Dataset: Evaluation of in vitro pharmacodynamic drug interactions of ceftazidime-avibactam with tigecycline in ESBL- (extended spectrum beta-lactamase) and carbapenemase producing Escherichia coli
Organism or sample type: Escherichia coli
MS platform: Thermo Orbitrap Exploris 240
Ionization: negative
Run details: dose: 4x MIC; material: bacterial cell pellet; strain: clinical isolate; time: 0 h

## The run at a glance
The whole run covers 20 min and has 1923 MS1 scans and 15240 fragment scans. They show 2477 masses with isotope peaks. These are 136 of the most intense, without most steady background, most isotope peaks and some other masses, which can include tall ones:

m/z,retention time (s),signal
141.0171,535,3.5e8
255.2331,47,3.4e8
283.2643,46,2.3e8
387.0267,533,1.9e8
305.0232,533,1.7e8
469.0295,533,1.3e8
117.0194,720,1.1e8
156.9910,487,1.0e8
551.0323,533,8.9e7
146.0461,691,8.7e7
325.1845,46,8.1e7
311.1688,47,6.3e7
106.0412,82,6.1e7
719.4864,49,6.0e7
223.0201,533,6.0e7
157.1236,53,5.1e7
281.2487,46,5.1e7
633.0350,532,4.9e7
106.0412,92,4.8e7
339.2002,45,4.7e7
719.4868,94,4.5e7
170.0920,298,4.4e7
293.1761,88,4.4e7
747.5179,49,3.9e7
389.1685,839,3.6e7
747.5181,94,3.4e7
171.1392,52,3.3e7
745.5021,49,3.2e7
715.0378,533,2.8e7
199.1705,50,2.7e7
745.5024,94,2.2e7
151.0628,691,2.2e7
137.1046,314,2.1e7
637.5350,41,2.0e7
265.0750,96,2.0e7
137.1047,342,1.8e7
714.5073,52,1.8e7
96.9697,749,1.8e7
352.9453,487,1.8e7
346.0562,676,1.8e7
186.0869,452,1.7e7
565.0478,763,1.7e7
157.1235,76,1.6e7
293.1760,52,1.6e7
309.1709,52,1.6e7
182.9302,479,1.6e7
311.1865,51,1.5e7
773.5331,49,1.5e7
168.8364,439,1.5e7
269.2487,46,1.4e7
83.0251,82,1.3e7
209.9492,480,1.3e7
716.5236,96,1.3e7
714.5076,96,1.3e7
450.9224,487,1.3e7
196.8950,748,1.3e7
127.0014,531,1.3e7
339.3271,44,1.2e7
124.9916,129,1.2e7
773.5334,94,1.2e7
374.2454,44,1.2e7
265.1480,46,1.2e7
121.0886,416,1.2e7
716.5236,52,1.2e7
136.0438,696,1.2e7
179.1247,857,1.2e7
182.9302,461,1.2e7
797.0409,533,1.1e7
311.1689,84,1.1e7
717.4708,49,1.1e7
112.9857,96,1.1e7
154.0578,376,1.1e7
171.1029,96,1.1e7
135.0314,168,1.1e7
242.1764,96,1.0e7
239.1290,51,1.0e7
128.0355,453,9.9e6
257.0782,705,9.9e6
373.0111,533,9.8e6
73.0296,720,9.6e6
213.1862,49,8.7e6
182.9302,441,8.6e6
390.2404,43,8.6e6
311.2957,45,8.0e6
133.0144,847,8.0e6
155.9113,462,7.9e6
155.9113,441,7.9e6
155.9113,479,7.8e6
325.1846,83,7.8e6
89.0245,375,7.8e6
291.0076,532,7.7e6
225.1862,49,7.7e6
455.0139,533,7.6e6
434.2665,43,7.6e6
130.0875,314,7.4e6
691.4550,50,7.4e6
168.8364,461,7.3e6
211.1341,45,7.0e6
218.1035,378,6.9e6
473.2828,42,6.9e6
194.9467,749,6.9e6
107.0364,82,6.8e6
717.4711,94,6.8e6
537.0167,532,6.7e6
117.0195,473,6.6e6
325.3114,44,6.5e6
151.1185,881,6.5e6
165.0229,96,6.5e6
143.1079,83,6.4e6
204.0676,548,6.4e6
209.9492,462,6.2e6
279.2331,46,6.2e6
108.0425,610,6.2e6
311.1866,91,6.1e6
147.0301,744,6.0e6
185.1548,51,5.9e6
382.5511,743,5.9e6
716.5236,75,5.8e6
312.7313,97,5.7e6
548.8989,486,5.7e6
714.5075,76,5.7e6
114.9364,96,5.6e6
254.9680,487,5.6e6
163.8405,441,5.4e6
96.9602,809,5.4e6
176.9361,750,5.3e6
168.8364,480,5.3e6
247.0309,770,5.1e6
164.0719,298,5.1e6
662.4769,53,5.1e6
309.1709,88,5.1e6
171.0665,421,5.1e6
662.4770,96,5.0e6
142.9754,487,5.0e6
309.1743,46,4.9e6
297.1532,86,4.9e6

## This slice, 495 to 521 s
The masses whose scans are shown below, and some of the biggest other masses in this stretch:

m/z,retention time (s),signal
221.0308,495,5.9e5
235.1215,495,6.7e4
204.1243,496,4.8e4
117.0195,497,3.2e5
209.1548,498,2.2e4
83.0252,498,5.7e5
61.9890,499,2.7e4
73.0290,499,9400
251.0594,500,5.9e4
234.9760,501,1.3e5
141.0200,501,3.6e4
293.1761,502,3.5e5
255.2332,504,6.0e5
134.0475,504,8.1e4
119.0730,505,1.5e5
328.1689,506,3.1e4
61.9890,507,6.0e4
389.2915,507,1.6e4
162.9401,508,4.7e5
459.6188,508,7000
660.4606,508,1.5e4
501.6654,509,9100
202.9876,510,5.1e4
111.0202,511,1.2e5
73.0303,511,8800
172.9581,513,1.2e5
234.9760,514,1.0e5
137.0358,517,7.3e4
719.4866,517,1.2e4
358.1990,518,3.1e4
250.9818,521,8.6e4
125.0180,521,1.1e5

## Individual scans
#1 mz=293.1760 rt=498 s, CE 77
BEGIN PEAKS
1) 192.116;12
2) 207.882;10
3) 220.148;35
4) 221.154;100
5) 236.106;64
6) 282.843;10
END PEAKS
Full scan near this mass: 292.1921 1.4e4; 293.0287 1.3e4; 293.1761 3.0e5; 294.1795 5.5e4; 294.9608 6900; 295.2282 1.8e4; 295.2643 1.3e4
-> Formula only (level 4): ion C17H25O4-; adduct uncertain.
Peaks: 192.116: C12H16O2-•; 220.148: C14H20O2-•; 221.154: C14H21O2- loss of C3H4O2; 236.106: C13H16O4-•

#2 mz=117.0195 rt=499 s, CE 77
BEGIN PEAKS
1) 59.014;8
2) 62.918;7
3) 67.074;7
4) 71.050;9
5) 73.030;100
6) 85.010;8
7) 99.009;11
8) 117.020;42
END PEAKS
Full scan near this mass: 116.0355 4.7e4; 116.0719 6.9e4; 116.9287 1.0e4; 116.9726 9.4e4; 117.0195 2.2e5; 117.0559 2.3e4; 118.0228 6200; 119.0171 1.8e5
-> Composition C4H5O4-; not identified further. Confidence 1.00.
Peaks: 59.014: C2H3O2- loss of C2H2O2; 73.030: C3H5O2- loss of CO2; 99.009: C4H3O3- loss of H2O; 117.020: C4H5O4- (precursor)

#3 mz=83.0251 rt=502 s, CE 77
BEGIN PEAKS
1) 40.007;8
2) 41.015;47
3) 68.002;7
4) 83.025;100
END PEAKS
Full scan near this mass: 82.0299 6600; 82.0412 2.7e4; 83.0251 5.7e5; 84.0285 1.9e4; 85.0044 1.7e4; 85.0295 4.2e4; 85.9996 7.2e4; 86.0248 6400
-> Ion C3H3N2O-, likely [M-H]- of C3H4N2O; structure open. Confidence 0.99.
Peaks: 68.002: C2N2O-•; 83.025: C3H3N2O- (precursor)
Ranked candidates for C3H4N2O [M-H]-: 0.43 N-cyanoacetamide, CC(=O)NC#N; 0.57 other

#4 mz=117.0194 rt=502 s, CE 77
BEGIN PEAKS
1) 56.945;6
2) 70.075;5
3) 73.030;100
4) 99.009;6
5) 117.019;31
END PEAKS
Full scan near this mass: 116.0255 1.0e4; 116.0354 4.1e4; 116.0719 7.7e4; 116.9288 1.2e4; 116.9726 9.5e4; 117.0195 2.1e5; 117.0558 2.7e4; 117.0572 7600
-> Composition C4H5O4-; not identified further. Confidence 1.00.
Peaks: 73.030: C3H5O2- loss of CO2; 99.009: C4H3O3- loss of H2O; 117.019: C4H5O4- (precursor)

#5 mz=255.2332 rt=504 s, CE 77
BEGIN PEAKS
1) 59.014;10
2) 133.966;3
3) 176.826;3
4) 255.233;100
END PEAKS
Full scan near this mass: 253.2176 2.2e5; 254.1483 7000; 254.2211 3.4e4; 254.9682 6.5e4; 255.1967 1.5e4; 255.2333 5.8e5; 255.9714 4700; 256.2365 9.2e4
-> Composition C16H31O2-; not identified further. Confidence 0.98.
Peaks: 59.014: C2H3O2-; 255.233: C16H31O2- (precursor)
Ranked candidates for C16H32O2 [M-H]-: 0.10 tetradecan-2-yl acetate, CCCCCCCCCCCCC(C)OC(C)=O; 0.05 Tetradecyl acetate, CCCCCCCCCCCCCCOC(C)=O; 0.05 tetradecan-6-yl acetate, CCCCCCCCC(CCCCC)OC(C)=O; 0.04 tetradecan-7-yl acetate, CCCCCCCC(CCCCCC)OC(C)=O; 0.76 other

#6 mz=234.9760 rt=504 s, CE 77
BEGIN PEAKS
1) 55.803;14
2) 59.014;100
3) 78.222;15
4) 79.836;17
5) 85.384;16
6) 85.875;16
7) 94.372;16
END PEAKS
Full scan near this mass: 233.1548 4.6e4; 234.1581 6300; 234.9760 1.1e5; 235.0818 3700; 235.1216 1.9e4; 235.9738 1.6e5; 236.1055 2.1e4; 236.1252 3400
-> Likely inorganic or metal-containing ion. A better scan would help confirm this. Confidence 0.78.

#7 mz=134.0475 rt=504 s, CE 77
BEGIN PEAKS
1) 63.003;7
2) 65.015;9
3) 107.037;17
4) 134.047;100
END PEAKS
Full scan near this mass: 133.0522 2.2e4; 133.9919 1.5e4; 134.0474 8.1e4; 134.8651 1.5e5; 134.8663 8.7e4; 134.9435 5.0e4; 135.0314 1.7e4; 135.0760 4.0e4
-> Composition C5H4N5-; not identified further. Confidence 1.00.
Peaks: 65.015: C3HN2- loss of C2H3N3; 107.037: C4H3N4- loss of HCN; 134.047: C5H4N5- (precursor)

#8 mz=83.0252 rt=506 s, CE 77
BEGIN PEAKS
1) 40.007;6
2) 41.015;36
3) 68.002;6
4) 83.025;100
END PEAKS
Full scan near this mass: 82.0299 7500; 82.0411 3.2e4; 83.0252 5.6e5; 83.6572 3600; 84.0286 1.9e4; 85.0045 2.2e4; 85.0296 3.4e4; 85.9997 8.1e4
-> Ion C3H3N2O-, likely [M-H]- of C3H4N2O; structure open. Confidence 0.99.
Peaks: 68.002: C2N2O-•; 83.025: C3H3N2O- (precursor)
Ranked candidates for C3H4N2O [M-H]-: 0.43 N-cyanoacetamide, CC(=O)NC#N; 0.57 other

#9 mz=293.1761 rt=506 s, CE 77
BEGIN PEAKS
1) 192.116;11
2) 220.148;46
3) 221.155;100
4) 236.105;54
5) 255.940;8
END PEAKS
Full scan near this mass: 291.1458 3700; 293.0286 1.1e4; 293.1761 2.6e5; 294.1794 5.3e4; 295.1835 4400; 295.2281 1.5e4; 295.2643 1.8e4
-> Formula only (level 4): ion C17H25O4-; adduct uncertain.
Peaks: 192.116: C12H16O2-•; 220.148: C14H20O2-•; 221.155: C14H21O2- loss of C3H4O2; 236.105: C13H16O4-•

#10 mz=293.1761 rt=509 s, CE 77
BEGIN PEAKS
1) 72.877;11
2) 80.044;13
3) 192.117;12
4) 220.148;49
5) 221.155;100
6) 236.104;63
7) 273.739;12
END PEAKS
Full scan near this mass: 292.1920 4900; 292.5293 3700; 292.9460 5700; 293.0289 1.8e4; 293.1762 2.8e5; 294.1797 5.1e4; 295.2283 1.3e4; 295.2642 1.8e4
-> Composition C17H25O4-; not identified further. A better scan would help confirm this. Confidence 0.98.
Peaks: 220.148: C14H20O2-•; 221.155: C14H21O2- loss of C3H4O2

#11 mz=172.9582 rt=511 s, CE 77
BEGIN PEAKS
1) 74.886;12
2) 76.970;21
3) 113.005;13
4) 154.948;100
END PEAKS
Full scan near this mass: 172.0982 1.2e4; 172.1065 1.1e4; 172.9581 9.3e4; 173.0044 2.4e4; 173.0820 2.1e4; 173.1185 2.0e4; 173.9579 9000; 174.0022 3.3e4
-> Likely inorganic or metal-containing ion. Confidence 0.65.

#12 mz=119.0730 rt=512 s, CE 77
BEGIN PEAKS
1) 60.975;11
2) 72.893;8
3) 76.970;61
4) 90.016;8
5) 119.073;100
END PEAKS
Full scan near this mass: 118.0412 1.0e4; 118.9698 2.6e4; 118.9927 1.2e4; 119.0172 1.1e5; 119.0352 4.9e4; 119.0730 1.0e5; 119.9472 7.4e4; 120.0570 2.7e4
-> Likely inorganic or metal-containing ion. A better scan would help confirm this. Confidence 0.78. The spectrum may be mixed.

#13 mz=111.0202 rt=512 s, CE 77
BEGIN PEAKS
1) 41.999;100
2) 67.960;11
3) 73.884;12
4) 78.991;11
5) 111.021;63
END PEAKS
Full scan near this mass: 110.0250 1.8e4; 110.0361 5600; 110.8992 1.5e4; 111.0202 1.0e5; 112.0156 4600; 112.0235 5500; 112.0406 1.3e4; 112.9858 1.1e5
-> Composition C4H3N2O2-; not identified further. Confidence 1.00.
Peaks: 41.999: CNO- loss of C3H3NO; 111.021: C4H3N2O2- (precursor)

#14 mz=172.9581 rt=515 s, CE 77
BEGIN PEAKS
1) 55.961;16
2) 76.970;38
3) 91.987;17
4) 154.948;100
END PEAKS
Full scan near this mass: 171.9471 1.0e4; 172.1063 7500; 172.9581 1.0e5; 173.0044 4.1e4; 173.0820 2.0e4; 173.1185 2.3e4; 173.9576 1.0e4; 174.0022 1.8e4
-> Tentative composition C2H5O5S2-. A better scan would help confirm this. Confidence 0.87.
Peaks: 76.970: CHO2S- loss of CH4O3S; 154.948: C2H3O4S2- loss of H2O

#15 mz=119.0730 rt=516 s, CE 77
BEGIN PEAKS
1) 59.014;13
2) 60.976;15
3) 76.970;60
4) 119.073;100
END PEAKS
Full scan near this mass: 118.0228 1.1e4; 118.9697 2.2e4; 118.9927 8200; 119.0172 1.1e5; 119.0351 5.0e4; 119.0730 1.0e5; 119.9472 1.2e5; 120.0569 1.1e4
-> Likely inorganic or metal-containing ion. A better scan would help confirm this. Confidence 0.78. The spectrum may be mixed.

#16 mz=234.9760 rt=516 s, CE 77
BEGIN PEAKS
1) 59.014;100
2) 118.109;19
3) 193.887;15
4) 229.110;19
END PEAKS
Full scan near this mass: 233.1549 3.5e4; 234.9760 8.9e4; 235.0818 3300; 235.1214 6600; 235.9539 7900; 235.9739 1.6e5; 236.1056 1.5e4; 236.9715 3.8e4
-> Likely inorganic or metal-containing ion. A better scan would help confirm this. Confidence 0.78.

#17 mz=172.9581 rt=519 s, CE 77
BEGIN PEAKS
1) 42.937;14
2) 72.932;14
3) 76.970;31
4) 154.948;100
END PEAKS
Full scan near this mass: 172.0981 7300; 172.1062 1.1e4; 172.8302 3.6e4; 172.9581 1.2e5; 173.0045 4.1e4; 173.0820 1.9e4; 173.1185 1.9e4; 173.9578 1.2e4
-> Likely inorganic or metal-containing ion. Confidence 0.65. The spectrum may be mixed.

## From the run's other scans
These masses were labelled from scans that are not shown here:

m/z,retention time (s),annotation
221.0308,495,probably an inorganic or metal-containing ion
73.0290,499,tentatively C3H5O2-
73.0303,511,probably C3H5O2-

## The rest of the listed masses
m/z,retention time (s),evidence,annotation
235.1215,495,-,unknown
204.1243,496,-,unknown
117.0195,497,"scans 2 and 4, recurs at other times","C4H5O4- (perhaps background, or a peak's tail)"
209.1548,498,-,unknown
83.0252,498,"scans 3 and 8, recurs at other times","probably C3H4N2O [M-H]- (perhaps background, or a peak's tail)"
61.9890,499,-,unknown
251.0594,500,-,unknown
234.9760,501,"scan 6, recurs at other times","probably an inorganic or metal-containing ion (perhaps background, or a peak's tail)"
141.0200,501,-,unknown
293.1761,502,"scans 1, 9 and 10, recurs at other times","C17H25O4- (perhaps background, or a peak's tail)"
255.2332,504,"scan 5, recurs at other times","C16H31O2- (perhaps background, or a peak's tail)"
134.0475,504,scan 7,C5H4N5-
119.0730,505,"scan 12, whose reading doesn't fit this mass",unknown
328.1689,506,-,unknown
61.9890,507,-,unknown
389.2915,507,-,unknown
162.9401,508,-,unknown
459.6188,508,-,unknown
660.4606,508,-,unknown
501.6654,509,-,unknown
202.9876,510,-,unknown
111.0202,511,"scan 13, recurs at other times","C4H3N2O2- (perhaps background, or a peak's tail)"
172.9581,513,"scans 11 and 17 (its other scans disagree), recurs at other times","probably an inorganic or metal-containing ion (perhaps background, or a peak's tail)"
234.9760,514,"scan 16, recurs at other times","probably an inorganic or metal-containing ion (perhaps background, or a peak's tail)"
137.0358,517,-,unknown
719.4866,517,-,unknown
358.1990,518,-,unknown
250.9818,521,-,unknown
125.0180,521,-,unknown